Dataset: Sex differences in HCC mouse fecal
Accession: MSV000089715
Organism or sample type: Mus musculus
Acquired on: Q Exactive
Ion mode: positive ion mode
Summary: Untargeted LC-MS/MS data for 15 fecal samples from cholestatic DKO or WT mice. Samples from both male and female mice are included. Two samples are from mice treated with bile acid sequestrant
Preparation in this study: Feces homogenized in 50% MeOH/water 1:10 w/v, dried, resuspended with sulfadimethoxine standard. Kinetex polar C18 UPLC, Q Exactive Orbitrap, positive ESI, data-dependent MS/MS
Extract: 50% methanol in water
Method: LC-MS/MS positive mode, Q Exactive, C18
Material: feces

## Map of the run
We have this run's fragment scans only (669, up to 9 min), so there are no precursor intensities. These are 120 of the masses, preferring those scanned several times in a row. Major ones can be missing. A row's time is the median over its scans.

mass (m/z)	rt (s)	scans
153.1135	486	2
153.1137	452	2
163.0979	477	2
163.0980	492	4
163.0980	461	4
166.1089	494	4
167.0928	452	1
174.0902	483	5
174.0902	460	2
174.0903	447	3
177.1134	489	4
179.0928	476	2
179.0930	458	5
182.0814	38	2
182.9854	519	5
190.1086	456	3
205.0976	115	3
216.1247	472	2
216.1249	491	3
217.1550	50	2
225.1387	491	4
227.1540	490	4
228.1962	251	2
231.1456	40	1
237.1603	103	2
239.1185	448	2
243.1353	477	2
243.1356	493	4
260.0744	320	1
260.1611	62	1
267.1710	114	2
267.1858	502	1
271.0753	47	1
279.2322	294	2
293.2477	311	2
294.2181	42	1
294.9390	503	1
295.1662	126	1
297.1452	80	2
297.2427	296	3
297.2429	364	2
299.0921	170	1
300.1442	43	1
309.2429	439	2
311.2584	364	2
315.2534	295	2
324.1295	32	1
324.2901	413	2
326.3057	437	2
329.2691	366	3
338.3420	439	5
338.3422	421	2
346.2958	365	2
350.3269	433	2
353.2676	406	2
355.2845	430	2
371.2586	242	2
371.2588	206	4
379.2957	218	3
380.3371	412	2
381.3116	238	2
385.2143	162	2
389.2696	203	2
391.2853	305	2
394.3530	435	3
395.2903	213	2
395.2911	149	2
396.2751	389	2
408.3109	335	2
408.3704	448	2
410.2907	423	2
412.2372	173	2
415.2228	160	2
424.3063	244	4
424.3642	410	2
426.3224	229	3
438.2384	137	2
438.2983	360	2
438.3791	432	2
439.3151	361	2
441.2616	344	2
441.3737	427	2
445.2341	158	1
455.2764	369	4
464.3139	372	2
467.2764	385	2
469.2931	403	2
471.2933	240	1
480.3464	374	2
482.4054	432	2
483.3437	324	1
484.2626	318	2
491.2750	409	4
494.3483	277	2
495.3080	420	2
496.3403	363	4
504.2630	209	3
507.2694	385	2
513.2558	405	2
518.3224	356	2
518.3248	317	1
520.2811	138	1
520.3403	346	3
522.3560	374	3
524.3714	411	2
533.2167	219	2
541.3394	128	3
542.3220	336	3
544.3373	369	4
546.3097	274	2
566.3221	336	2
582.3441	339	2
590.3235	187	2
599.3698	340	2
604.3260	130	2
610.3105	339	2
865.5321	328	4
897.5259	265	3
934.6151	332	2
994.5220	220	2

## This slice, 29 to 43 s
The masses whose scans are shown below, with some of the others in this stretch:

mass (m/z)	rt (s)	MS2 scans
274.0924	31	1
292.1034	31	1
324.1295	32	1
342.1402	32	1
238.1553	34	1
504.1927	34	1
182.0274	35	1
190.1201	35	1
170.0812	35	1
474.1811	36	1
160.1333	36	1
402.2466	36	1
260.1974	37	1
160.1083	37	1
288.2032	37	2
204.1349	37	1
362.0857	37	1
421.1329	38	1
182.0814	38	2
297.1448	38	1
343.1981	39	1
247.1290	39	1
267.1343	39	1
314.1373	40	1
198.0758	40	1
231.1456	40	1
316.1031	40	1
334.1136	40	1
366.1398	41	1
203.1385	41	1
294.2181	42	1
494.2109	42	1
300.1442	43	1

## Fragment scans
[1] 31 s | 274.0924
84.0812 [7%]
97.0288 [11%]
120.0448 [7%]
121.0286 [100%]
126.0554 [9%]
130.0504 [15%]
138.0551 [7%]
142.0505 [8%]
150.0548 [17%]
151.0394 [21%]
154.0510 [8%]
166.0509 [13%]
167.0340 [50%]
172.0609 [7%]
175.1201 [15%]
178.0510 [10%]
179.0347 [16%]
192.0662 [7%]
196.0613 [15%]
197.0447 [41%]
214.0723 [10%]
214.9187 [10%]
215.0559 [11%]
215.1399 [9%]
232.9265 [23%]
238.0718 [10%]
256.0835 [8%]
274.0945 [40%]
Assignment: Composition C11H16NO7+; not identified further. Estimated probability 1.00.
Peak assignments: 84.0812 C5H10N+ loss of C6H6O7; 97.0288 C5H5O2+ loss of C6H11NO5; 120.0448 C7H6NO+ loss of C4H10O6; 121.0286 C7H5O2+ loss of C4H11NO5; 126.0554 C6H8NO2+ loss of C5H8O5; 130.0504 C5H8NO3+ loss of C6H8O4; 138.0551 C7H8NO2+ loss of C4H8O5; 142.0505 C6H8NO3+ loss of C5H8O4; 150.0548 C8H8NO2+ loss of C3H8O5; 151.0394 C8H7O3+ loss of C3H9NO4; 154.0510 C7H8NO3+ loss of C4H8O4; 166.0509 C8H8NO3+ loss of C3H8O4; 167.0340 C8H7O4+ loss of C3H9NO3; 172.0609 C7H10NO4+ loss of C4H6O3; 178.0510 C9H8NO3+; 179.0347 C9H7O4+; 192.0662 C10H10NO3+; 196.0613 C9H10NO4+ loss of C2H6O3; 197.0447 C9H9O5+ loss of C2H7NO2; 215.0559 C9H11O6+ loss of C2H5NO; 238.0718 C11H12NO5+ loss of 2 H2O; 274.0945 C11H16NO7+ (precursor)

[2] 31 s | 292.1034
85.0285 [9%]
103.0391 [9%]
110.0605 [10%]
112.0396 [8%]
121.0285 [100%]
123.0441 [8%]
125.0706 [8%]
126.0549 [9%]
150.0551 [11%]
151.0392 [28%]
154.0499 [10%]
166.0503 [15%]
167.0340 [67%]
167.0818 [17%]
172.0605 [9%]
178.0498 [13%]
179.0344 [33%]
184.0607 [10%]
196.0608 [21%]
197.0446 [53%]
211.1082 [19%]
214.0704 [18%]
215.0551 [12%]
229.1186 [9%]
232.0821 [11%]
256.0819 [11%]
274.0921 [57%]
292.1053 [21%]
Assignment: Composition C11H18NO8+; not identified further. Estimated probability 1.00.
Peak assignments: 85.0285 C4H5O2+; 103.0391 C4H7O3+ loss of C7H11NO5; 110.0605 C6H8NO+ loss of C5H10O7; 112.0396 C5H6NO2+ loss of C6H12O6; 121.0285 C7H5O2+; 123.0441 C7H7O2+ loss of C4H11NO6; 126.0549 C6H8NO2+ loss of C5H10O6; 150.0551 C8H8NO2+; 151.0392 C8H7O3+; 154.0499 C7H8NO3+ loss of C4H10O5; 166.0503 C8H8NO3+; 167.0340 C8H7O4+; 172.0605 C7H10NO4+ loss of C4H8O4; 178.0498 C9H8NO3+; 179.0344 C9H7O4+; 184.0607 C8H10NO4+ loss of C3H8O4; 196.0608 C9H10NO4+; 197.0446 C9H9O5+; 214.0704 C9H12NO5+ loss of C2H6O3; 215.0551 C9H11O6+ loss of C2H7NO2; 232.0821 C9H14NO6+ loss of C2H4O2; 256.0819 C11H14NO6+ loss of 2 H2O; 274.0921 C11H16NO7+ loss of H2O; 292.1053 C11H18NO8+ (precursor)

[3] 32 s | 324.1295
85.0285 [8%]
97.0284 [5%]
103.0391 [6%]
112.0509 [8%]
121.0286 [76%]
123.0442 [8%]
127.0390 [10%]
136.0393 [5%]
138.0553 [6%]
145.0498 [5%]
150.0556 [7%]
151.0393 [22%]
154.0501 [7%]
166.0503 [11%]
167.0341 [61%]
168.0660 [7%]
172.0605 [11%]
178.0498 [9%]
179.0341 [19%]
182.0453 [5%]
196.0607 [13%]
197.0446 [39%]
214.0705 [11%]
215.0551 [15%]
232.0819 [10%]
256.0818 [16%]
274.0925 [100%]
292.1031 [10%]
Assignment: Tentatively COC1(C(=O)O)CC(O)C(NC(C)=O)C(C(O)C(O)CO)O1 or a related isomer (C12H21NO9, [M+H]+). Estimated probability 0.51.
Chance of each structure for C12H21NO9 [M+H]+: COC1(C(=O)O)CC(O)C(NC(C)=O)C(C(O)C(O)CO)O1 (39%); COC(CO)C(O)C1OC(O)(C(=O)O)CC(O)C1NC(C)=O (9%); COCC(O)C(O)C1OC(O)(C(=O)O)CC(O)C1NC(C)=O (4%); none of these (48%)
Peak assignments: 85.0285 C4H5O2+; 97.0284 C5H5O2+; 103.0391 C4H7O3+; 121.0286 C7H5O2+; 123.0442 C7H7O2+; 127.0390 C6H7O3+ loss of C6H15NO6; 136.0393 C7H6NO2+; 138.0553 C7H8NO2+; 145.0498 C6H9O4+ loss of C6H13NO5; 150.0556 C8H8NO2+; 151.0393 C8H7O3+; 154.0501 C7H8NO3+; 166.0503 C8H8NO3+; 167.0341 C8H7O4+; 168.0660 C8H10NO3+; 172.0605 C7H10NO4+ loss of C5H12O5; 178.0498 C9H8NO3+; 179.0341 C9H7O4+; 196.0607 C9H10NO4+; 197.0446 C9H9O5+; 214.0705 C9H12NO5+; 215.0551 C9H11O6+; 232.0819 C9H14NO6+ loss of C3H8O3; 256.0818 C11H14NO6+; 274.0925 C11H16NO7+; 292.1031 C11H18NO8+ loss of CH4O

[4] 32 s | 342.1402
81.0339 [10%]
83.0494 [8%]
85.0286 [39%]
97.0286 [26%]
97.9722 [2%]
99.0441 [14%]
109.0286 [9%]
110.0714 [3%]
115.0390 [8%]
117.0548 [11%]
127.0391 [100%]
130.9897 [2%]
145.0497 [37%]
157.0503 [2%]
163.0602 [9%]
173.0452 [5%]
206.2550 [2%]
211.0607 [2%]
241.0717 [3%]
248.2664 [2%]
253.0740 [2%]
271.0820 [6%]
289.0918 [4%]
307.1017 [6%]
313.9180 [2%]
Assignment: C12H24NO10+; most likely C12H20O10 as [M+NH4]+. No structure assigned. Estimated probability 0.97.
Chance of each structure for C12H20O10 [M+NH4]+: bis-fructose 2',1:2,1'-dianhydride, OCC1OC2(COC3(CO2)OC(CO)C(O)C3O)C(O)C1O (11%); OCC1OC(O)C(O)C(O)C1OC1OC2COC(C2O)C1O (10%); OCC1OC2OCC3(OCC(O)C(O)C3O)OC2C(O)C1O (10%); OCC1OC2OC3C(OC(CO)C(O)C3O)OC2C(O)C1O (10%); OCC1OC2OCC3(OC(CO)C(O)C3O)OC2C(O)C1O (9%); none of these (50%)
Peak assignments: 81.0339 C5H5O+; 83.0494 C5H7O+; 85.0286 C4H5O2+; 97.0286 C5H5O2+; 99.0441 C5H7O2+; 109.0286 C6H5O2+; 115.0390 C5H7O3+; 117.0548 C5H9O3+; 127.0391 C6H7O3+; 145.0497 C6H9O4+ loss of C6H15NO6; 163.0602 C6H11O5+ loss of C6H13NO5; 173.0452 C7H9O5+; 271.0820 C12H15O7+; 289.0918 C12H17O8+ loss of 2 H2O + NH3; 307.1017 C12H19O9+ loss of H2O + NH3

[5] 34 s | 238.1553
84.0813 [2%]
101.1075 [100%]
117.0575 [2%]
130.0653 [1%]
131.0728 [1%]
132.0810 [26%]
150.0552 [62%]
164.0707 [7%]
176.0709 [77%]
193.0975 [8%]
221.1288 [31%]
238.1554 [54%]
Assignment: C12H20N3O2+; most likely C12H19N3O2 as [M+H]+. No structure assigned. Estimated probability 0.96.
Peak assignments: 101.1075 C5H13N2+ loss of C7H7NO2; 132.0810 C9H10N+ loss of C3H10N2O2; 150.0552 C8H8NO2+ loss of C4H12N2; 164.0707 C9H10NO2+ loss of C3H10N2; 193.0975 C10H13N2O2+ loss of C2H7N; 221.1288 C12H17N2O2+ loss of NH3; 238.1554 C12H20N3O2+ (precursor)

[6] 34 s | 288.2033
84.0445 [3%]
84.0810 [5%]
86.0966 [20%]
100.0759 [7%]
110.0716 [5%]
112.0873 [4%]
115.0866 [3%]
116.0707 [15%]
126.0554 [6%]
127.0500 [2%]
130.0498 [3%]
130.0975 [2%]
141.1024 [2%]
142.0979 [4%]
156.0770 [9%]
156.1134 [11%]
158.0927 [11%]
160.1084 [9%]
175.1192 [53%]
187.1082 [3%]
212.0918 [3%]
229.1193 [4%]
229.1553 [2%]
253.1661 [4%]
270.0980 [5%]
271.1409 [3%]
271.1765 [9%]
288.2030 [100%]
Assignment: Level 3: C12H25N5O3 | [M+H]+ | isoleucylarginine or isomer | CCC(C)C(N)C(=O)NC(CCCN=C(N)N)C(=O)O.
Peak assignments: 84.0445 C4H6NO+; 84.0810 C5H10N+; 86.0966 C5H12N+; 100.0759 C5H10NO+ loss of C7H16N4O2; 112.0873 C5H10N3+ loss of C7H16N2O3; 115.0866 C5H11N2O+ loss of C7H15N3O2; 116.0707 C5H10NO2+ loss of C7H16N4O; 126.0554 C6H8NO2+ loss of C6H18N4O; 130.0975 C5H12N3O+ loss of C7H14N2O2; 141.1024 C7H13N2O+ loss of C5H13N3O2; 156.1134 C7H14N3O+ loss of C5H12N2O2; 158.0927 C6H12N3O2+ loss of C6H14N2O; 175.1192 C6H15N4O2+ loss of C6H11NO; 187.1082 C8H15N2O3+ loss of C4H11N3; 229.1553 C11H21N2O3+ loss of CH5N3; 253.1661 C12H21N4O2+ loss of H2O + NH3; 288.2030 C12H26N5O3+ (precursor)

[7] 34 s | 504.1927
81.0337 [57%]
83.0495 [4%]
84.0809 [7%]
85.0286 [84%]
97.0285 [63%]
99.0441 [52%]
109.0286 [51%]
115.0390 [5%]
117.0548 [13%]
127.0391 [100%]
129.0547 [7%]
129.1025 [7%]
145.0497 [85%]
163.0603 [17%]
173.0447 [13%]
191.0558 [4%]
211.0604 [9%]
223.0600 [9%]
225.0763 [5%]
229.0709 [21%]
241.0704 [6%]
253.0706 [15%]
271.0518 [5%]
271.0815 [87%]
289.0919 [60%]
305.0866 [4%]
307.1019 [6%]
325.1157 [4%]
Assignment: C18H34NO15+; most likely C18H30O15 as [M+NH4]+. No structure assigned. Estimated probability 0.93.
Peak assignments: 81.0337 C5H5O+; 83.0495 C5H7O+; 85.0286 C4H5O2+; 97.0285 C5H5O2+; 99.0441 C5H7O2+; 109.0286 C6H5O2+; 115.0390 C5H7O3+; 117.0548 C5H9O3+; 127.0391 C6H7O3+; 129.0547 C6H9O3+; 145.0497 C6H9O4+; 163.0603 C6H11O5+; 173.0447 C7H9O5+; 191.0558 C7H11O6+; 211.0604 C10H11O5+; 223.0600 C11H11O5+; 225.0763 C11H13O5+; 229.0709 C10H13O6+; 241.0704 C11H13O6+; 253.0706 C12H13O6+; 271.0815 C12H15O7+; 307.1019 C12H19O9+ loss of C6H15NO6

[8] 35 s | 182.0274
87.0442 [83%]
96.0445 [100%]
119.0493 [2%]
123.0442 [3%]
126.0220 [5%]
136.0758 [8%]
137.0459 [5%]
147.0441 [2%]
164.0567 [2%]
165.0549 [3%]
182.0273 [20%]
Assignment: Level 4: C8H8NO2S+.
Peak assignments: 96.0445 C5H6NO+ loss of C3H2OS; 182.0273 C8H8NO2S+ (precursor)

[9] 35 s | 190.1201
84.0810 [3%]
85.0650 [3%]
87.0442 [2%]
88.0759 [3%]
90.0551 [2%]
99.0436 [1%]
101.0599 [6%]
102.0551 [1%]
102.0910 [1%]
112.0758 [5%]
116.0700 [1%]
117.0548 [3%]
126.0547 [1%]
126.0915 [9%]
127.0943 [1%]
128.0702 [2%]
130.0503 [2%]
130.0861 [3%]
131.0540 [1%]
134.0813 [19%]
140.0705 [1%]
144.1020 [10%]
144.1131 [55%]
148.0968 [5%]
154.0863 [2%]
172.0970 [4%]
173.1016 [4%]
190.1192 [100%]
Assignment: Low-mass fragments fit 148.0968 C6H14NO3+, 144.1131 C6H14N3O+, 144.1020 C7H14NO2+, 134.0813 C5H12NO3+, 130.0861 C6H12NO2+, 126.0915 C7H12NO+, 117.0548 C5H9O3+, 112.0758 C6H10NO+, 101.0599 C5H9O2+, 85.0650 C5H9O+, 84.0810 C5H10N+.

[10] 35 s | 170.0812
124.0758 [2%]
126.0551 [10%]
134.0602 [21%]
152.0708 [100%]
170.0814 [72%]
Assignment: pyridoxine, Cc1ncc(CO)c(CO)c1O; C8H11NO3, [M+H]+. No standard was run. Estimated probability 0.90.
Chance of each structure for C8H11NO3 [M+H]+: pyridoxine, Cc1ncc(CO)c(CO)c1O (90%); none of these (10%)
Peak assignments: 126.0551 C6H8NO2+ loss of C2H4O; 134.0602 C8H8NO+ loss of 2 H2O; 152.0708 C8H10NO2+ loss of H2O; 170.0814 C8H12NO3+ (precursor)

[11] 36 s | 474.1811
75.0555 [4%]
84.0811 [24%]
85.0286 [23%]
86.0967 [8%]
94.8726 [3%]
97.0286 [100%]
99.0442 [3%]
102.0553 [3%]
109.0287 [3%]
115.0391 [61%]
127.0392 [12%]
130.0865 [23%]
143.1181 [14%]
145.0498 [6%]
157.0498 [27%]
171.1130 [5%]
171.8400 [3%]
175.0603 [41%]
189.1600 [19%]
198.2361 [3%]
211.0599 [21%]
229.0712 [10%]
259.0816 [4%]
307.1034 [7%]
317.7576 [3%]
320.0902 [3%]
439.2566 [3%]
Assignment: Composition C17H32NO14+; not identified further. Estimated probability 0.99.
Peak assignments: 85.0286 C4H5O2+; 97.0286 C5H5O2+; 115.0391 C5H7O3+; 127.0392 C6H7O3+; 145.0498 C6H9O4+; 157.0498 C7H9O4+; 175.0603 C7H11O5+; 211.0599 C10H11O5+; 229.0712 C10H13O6+; 259.0816 C11H15O7+; 307.1034 C12H19O9+ loss of C5H13NO5

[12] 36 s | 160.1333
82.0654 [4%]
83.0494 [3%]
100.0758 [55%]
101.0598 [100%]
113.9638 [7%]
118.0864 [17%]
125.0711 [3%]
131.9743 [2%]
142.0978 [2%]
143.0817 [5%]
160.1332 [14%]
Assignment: Composition C8H18NO2+; not identified further. Estimated probability 1.00.
Peak assignments: 82.0654 C5H8N+; 100.0758 C5H10NO+ loss of C3H8O; 101.0598 C5H9O2+ loss of C3H9N; 118.0864 C5H12NO2+ loss of C3H6; 160.1332 C8H18NO2+ (precursor)

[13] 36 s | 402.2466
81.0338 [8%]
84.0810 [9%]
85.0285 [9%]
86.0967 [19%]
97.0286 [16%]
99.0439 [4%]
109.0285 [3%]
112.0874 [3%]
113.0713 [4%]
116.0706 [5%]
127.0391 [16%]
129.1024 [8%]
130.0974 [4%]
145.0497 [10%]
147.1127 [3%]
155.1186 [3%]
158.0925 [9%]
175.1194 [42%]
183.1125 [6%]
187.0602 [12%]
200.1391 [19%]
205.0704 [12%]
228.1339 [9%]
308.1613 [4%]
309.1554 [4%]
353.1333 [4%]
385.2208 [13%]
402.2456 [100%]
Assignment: Tentative composition C16H32N7O5+. Estimated probability 0.56. Class: Polypeptides.
Chance of each structure for C16H31N7O5 [M+H]+: Asn-Leu-Arg, CC(C)CC(NC(=O)C(N)CC(N)=O)C(=O)NC(CCCN=C(N)N)C(=O)O (16%); asparagylisoleucylarginine, CCC(C)C(NC(=O)C(N)CC(N)=O)C(=O)NC(CCCN=C(N)N)C(=O)O (11%); leucylasparagylarginine, CC(C)CC(N)C(=O)NC(CC(N)=O)C(=O)NC(CCCN=C(N)N)C(=O)O (7%); glutaminylvalylarginine, CC(C)C(NC(=O)C(N)CCC(N)=O)C(=O)NC(CCCN=C(N)N)C(=O)O (4%); valylglutaminylarginine, CC(C)C(N)C(=O)NC(CCC(N)=O)C(=O)NC(CCCN=C(N)N)C(=O)O (3%); none of these (59%)
Peak assignments: 81.0338 C5H5O+; 84.0810 C5H10N+; 85.0285 C4H5O2+; 86.0967 C5H12N+; 97.0286 C5H5O2+; 99.0439 C5H7O2+; 109.0285 C6H5O2+; 112.0874 C5H10N3+; 113.0713 C5H9N2O+; 116.0706 C5H10NO2+; 127.0391 C6H7O3+; 129.1024 C6H13N2O+; 130.0974 C5H12N3O+; 145.0497 C6H9O4+; 147.1127 C6H15N2O2+; 155.1186 C8H15N2O+; 158.0925 C6H12N3O2+; 175.1194 C6H15N4O2+; 183.1125 C9H15N2O2+; 187.0602 C8H11O5+; 200.1391 C9H18N3O2+; 228.1339 C10H18N3O3+ loss of C6H14N4O2; 309.1554 C14H21N4O4+; 385.2208 C16H29N6O5+ loss of NH3; 402.2456 C16H32N7O5+ (precursor)

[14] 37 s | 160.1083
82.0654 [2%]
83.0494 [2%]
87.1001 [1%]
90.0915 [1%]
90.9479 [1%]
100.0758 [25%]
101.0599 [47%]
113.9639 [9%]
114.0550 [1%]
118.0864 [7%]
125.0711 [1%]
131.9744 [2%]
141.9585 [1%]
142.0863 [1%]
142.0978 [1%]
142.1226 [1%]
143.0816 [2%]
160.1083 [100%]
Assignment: Composition C6H14N3O2+; not identified further. May be an in-source fragment. Estimated probability 1.00.
Peak assignments: 82.0654 C5H8N+ loss of CH6N2O2; 100.0758 C5H10NO+ loss of CH4N2O; 101.0599 C5H9O2+ loss of CH5N3; 118.0864 C5H12NO2+ loss of CH2N2; 143.0816 C6H11N2O2+ loss of NH3; 160.1083 C6H14N3O2+ (precursor)

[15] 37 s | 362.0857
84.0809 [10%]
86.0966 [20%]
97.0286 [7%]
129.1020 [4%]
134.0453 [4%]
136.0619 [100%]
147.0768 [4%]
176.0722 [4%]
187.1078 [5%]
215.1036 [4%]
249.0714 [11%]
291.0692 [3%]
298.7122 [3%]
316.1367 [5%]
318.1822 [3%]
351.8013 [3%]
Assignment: C11H17N5O7P+; most likely C11H16N5O7P as [M+H]+. No structure assigned. Estimated probability 0.94.
Chance of each structure for C11H16N5O7P [M+H]+: COP(=O)(O)OCC1OC(n2cnc3c(N)ncnc32)C(O)C1O (21%); 2'-O-methyladenosine 5'-monophosphate, COC1C(O)C(COP(=O)(O)O)OC1n1cnc2c(N)ncnc21 (4%); none of these (75%)
Peak assignments: 84.0809 C5H10N+; 86.0966 C5H12N+; 97.0286 C5H5O2+; 129.1020 C6H13N2O+; 136.0619 C5H6N5+; 147.0768 C5H11N2O3+; 187.1078 C8H15N2O3+ loss of C3H2N3O4P; 215.1036 C9H15N2O4+ loss of C2H2N3O3P

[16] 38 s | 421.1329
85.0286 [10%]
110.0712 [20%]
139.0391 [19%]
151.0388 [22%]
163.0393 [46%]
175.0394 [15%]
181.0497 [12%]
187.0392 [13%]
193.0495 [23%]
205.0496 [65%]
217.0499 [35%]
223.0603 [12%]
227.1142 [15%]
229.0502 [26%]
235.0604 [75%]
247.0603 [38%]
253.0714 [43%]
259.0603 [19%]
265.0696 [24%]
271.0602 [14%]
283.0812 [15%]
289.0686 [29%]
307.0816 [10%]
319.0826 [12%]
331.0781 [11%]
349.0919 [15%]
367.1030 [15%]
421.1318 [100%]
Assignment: Low-mass fragments fit 139.0391 C7H7O3+, 110.0712 C5H8N3+, 85.0286 C4H5O2+.

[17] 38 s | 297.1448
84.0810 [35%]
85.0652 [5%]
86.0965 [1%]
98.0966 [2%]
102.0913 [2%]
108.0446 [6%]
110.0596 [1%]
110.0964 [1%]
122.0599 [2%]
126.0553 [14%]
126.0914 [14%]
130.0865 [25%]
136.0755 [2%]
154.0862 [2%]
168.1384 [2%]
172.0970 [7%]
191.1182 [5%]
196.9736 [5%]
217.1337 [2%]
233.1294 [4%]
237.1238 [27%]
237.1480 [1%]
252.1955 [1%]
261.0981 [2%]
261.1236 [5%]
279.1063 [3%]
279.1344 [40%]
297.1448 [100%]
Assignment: Composition C14H21N2O5+; not identified further. Estimated probability 1.00.
Chance of each structure: CC(=O)NC(CCCC[n+]1ccc(CO)c(O)c1)C(=O)O as [M]+ (10%); CC(=O)NC(CCCC[n+]1cc(O)cc(CO)c1)C(=O)O as [M]+ (8%); CC(=O)NC(CCCC[n+]1cc([O-])ccc1CO)C(=O)O as [M]+ (7%); none of these (75%)
Peak assignments: 84.0810 C5H10N+; 85.0652 C5H9O+; 98.0966 C6H12N+ loss of C8H9NO5; 102.0913 C5H12NO+ loss of C9H9NO4; 108.0446 C6H6NO+ loss of C8H15NO4; 122.0599 C7H8NO+ loss of C7H13NO4; 126.0553 C6H8NO2+ loss of C8H13NO3; 126.0914 C7H12NO+ loss of C7H9NO4; 130.0865 C6H12NO2+ loss of C8H9NO3; 136.0755 C8H10NO+ loss of C6H11NO4; 154.0862 C8H12NO2+ loss of C6H9NO3; 168.1384 C10H18NO+ loss of C4H3NO4; 172.0970 C8H14NO3+ loss of C6H7NO2; 191.1182 C11H15N2O+ loss of C3H6O4; 217.1337 C13H17N2O+ loss of CH4O4; 233.1294 C13H17N2O2+ loss of CH2O2 + H2O; 237.1238 C12H17N2O3+ loss of C2H4O2; 261.1236 C14H17N2O3+ loss of 2 H2O; 279.1344 C14H19N2O4+ loss of H2O; 297.1448 C14H21N2O5+ (precursor)

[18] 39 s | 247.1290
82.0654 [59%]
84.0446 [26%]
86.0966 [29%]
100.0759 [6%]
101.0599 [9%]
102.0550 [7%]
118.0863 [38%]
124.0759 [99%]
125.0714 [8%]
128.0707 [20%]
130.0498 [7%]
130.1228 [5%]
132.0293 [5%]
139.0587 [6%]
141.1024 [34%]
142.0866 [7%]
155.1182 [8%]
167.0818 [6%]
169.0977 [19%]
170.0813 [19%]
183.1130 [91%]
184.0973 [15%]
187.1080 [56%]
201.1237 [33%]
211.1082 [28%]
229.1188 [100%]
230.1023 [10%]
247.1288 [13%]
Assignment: C10H19N2O5+; most likely C10H18N2O5 as [M+H]+. No structure assigned. Estimated probability 0.98.
Peak assignments: 82.0654 C5H8N+ loss of C5H11NO5; 84.0446 C4H6NO+ loss of C6H13NO4; 86.0966 C5H12N+ loss of C5H7NO5; 100.0759 C5H10NO+ loss of C5H9NO4; 101.0599 C5H9O2+ loss of C5H10N2O3; 102.0550 C4H8NO2+ loss of C6H11NO3; 118.0863 C5H12NO2+ loss of C5H7NO3; 124.0759 C7H10NO+ loss of C3H9NO4; 125.0714 C6H9N2O+ loss of C4H10O4; 128.0707 C6H10NO2+ loss of C4H9NO3; 130.0498 C5H8NO3+ loss of C5H11NO2; 130.1228 C7H16NO+ loss of C3H3NO4; 132.0293 C4H6NO4+ loss of C6H13NO; 141.1024 C7H13N2O+ loss of C3H6O4; 142.0866 C7H12NO2+ loss of C3H7NO3; 155.1182 C8H15N2O+ loss of C2H4O4; 167.0818 C8H11N2O2+; 169.0977 C8H13N2O2+ loss of C2H6O3; 170.0813 C8H12NO3+ loss of C2H7NO2; 183.1130 C9H15N2O2+ loss of CH2O2 + H2O; 184.0973 C9H14NO3+ loss of CH5NO2; 187.1080 C8H15N2O3+ loss of C2H4O2; 201.1237 C9H17N2O3+ loss of CH2O2; 211.1082 C10H15N2O3+ loss of 2 H2O; 229.1188 C10H17N2O4+ loss of H2O; 230.1023 C10H16NO5+ loss of NH3; 247.1288 C10H19N2O5+ (precursor)

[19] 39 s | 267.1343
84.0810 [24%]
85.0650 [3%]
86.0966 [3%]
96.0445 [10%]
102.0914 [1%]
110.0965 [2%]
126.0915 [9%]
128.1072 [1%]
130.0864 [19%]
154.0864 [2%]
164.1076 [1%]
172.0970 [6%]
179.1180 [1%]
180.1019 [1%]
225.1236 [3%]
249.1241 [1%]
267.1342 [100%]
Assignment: C13H19N2O4+; most likely C13H18N2O4 as [M+H]+. No structure assigned. Estimated probability 0.72.
Chance of each structure for C13H18N2O4 [M+H]+: CC(=O)NC(CCCCn1ccc(=O)cc1)C(=O)O (in silico) (12%); CC(=O)NC(CCCC[n+]1cccc(O)c1)C(=O)[O-] (in silico) (3%); none of these (85%)
Peak assignments: 84.0810 C5H10N+ loss of C8H9NO4; 85.0650 C5H9O+ loss of C8H10N2O3; 86.0966 C5H12N+ loss of C8H7NO4; 96.0445 C5H6NO+ loss of C8H13NO3; 102.0914 C5H12NO+ loss of C8H7NO3; 110.0965 C7H12N+ loss of C6H7NO4; 126.0915 C7H12NO+ loss of C6H7NO3; 130.0864 C6H12NO2+ loss of C7H7NO2; 154.0864 C8H12NO2+ loss of C5H7NO2; 172.0970 C8H14NO3+ loss of C5H5NO; 179.1180 C10H15N2O+ loss of C3H4O3; 180.1019 C10H14NO2+ loss of C3H5NO2; 225.1236 C11H17N2O3+ loss of C2H2O; 249.1241 C13H17N2O3+ loss of H2O; 267.1342 C13H19N2O4+ (precursor)

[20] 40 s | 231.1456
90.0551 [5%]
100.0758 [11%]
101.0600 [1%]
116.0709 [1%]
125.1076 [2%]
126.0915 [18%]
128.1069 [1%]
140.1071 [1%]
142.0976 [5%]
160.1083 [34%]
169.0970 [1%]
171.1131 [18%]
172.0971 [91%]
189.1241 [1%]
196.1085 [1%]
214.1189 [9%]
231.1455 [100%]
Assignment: C9H19N4O3+; most likely C9H18N4O3 as [M+H]+. No structure assigned. Estimated probability 0.99. Class: Carboxylic acids and derivatives.
Chance of each structure for C9H18N4O3 [M+H]+: CC(NC(=O)CCCCN=C(N)N)C(=O)O (in silico) (20%); none of these (80%)
Peak assignments: 90.0551 C3H8NO2+ loss of C6H11N3O; 100.0758 C5H10NO+ loss of C4H9N3O2; 126.0915 C7H12NO+ loss of C2H7N3O2; 142.0976 C6H12N3O+ loss of C3H7NO2; 160.1083 C6H14N3O2+ loss of C3H5NO; 171.1131 C8H15N2O2+ loss of CH4N2O; 172.0971 C8H14NO3+ loss of CH5N3; 214.1189 C9H16N3O3+ loss of NH3; 231.1455 C9H19N4O3+ (precursor)

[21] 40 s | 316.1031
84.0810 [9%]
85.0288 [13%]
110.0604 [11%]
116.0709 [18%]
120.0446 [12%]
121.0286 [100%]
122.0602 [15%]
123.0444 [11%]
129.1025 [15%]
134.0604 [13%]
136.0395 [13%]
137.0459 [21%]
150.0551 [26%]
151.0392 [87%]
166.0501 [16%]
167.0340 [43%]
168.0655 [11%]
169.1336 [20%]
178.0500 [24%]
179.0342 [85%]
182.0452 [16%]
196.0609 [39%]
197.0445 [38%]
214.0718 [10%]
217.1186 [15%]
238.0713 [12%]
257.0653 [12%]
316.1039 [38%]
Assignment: Level 3: related to the [M+H-2H2O]+ ion of N-acetylneuraminate, CC(=O)NC1C(O)CC(O)(C(=O)O)OC1C(O)C(O)CO, with +C2H2O (+42.0106 Da). Ion formula C13H18NO8+. The link is tentative.
Peak assignments: 85.0288 C4H5O2+; 110.0604 C6H8NO+; 120.0446 C7H6NO+ loss of C6H12O7; 121.0286 C7H5O2+ loss of C6H13NO6; 122.0602 C7H8NO+ loss of C6H10O7; 123.0444 C7H7O2+ loss of C6H11NO6; 136.0395 C7H6NO2+ loss of C6H12O6; 150.0551 C8H8NO2+ loss of C5H10O6; 151.0392 C8H7O3+ loss of C5H11NO5; 166.0501 C8H8NO3+ loss of C5H10O5; 167.0340 C8H7O4+ loss of C5H11NO4; 168.0655 C8H10NO3+ loss of C5H8O5; 178.0500 C9H8NO3+ loss of C4H10O5; 179.0342 C9H7O4+ loss of C4H11NO4; 182.0452 C8H8NO4+ loss of C5H10O4; 196.0609 C9H10NO4+ loss of C4H8O4; 197.0445 C9H9O5+ loss of C4H9NO3; 214.0718 C9H12NO5+ loss of C4H6O3; 238.0713 C11H12NO5+ loss of C2H6O3; 257.0653 C11H13O7+ loss of C2H5NO; 316.1039 C13H18NO8+ (precursor)

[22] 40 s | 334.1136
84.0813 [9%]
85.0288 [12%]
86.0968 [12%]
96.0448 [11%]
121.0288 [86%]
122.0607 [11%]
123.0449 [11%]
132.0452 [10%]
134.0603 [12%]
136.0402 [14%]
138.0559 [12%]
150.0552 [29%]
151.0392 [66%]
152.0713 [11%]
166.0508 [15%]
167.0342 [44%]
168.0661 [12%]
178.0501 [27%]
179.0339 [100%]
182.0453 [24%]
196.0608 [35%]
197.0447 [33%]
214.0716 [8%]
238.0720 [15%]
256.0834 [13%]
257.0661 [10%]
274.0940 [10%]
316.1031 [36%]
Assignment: Composition C13H20NO9+; not identified further. Estimated probability 1.00.
Peak assignments: 84.0813 C5H10N+; 85.0288 C4H5O2+; 86.0968 C5H12N+; 96.0448 C5H6NO+; 121.0288 C7H5O2+; 122.0607 C7H8NO+; 123.0449 C7H7O2+; 132.0452 C8H6NO+; 134.0603 C8H8NO+; 136.0402 C7H6NO2+ loss of C6H14O7; 138.0559 C7H8NO2+ loss of C6H12O7; 150.0552 C8H8NO2+ loss of C5H12O7; 151.0392 C8H7O3+ loss of C5H13NO6; 152.0713 C8H10NO2+ loss of C5H10O7; 166.0508 C8H8NO3+ loss of C5H12O6; 167.0342 C8H7O4+ loss of C5H13NO5; 168.0661 C8H10NO3+ loss of C5H10O6; 178.0501 C9H8NO3+; 179.0339 C9H7O4+; 182.0453 C8H8NO4+ loss of C5H12O5; 196.0608 C9H10NO4+ loss of C4H10O5; 197.0447 C9H9O5+ loss of C4H11NO4; 214.0716 C9H12NO5+ loss of C4H8O4; 238.0720 C11H12NO5+; 257.0661 C11H13O7+ loss of C2H7NO2; 316.1031 C13H18NO8+ loss of H2O

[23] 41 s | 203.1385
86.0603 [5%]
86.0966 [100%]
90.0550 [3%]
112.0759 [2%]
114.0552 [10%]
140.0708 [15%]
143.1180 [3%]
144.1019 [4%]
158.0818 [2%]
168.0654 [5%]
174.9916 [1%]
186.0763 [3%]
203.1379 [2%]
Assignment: C9H19N2O3+; most likely C9H18N2O3 as [M+H]+. No structure assigned. Estimated probability 0.92.
Chance of each structure for C9H18N2O3 [M+H]+: Leu-ala, CC(C)CC(N)C(=O)NC(C)C(=O)O (20%); H-ile-ala-oh, CCC(C)C(N)C(=O)NC(C)C(=O)O (6%); none of these (74%)
Peak assignments: 86.0603 C4H8NO+ loss of C5H11NO2; 86.0966 C5H12N+ loss of C4H7NO3; 114.0552 C5H8NO2+ loss of C4H11NO; 140.0708 C7H10NO2+; 203.1379 C9H19N2O3+ (precursor)

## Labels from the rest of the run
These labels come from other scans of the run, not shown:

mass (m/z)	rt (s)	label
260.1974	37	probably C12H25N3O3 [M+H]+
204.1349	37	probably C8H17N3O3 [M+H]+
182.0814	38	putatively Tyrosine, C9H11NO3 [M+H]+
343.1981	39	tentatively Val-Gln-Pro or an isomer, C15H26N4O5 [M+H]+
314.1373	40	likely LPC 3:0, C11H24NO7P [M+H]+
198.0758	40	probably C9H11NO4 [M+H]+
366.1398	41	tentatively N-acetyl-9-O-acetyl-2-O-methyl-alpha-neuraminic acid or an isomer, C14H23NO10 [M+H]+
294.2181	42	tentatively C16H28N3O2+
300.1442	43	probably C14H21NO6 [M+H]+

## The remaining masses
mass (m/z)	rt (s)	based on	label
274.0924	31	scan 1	C11H16NO7+
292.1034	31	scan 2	C11H18NO8+
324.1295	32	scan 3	tentatively COC1(C(=O)O)CC(O)C(NC(C)=O)C(C(O)C(O)CO)O1 or an isomer, C12H21NO9 [M+H]+
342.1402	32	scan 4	probably C12H20O10 [M+NH4]+
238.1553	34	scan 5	probably C12H19N3O2 [M+H]+
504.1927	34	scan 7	probably C18H30O15 [M+NH4]+
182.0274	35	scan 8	C8H8NO2S+
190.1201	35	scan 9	no label
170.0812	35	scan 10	pyridoxine, C8H11NO3 [M+H]+
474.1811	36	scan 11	C17H32NO14+
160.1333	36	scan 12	C8H18NO2+
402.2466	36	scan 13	tentatively C16H32N7O5+
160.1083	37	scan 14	C6H14N3O2+
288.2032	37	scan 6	tentatively isoleucylarginine or an isomer, C12H25N5O3 [M+H]+
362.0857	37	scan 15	probably C11H16N5O7P [M+H]+
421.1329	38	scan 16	no label
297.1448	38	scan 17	C14H21N2O5+
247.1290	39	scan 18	probably C10H18N2O5 [M+H]+
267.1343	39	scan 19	probably C13H18N2O4 [M+H]+
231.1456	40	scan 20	probably C9H18N4O3 [M+H]+
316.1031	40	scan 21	C13H18NO8+
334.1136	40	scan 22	C13H20NO9+
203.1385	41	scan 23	probably C9H18N2O3 [M+H]+
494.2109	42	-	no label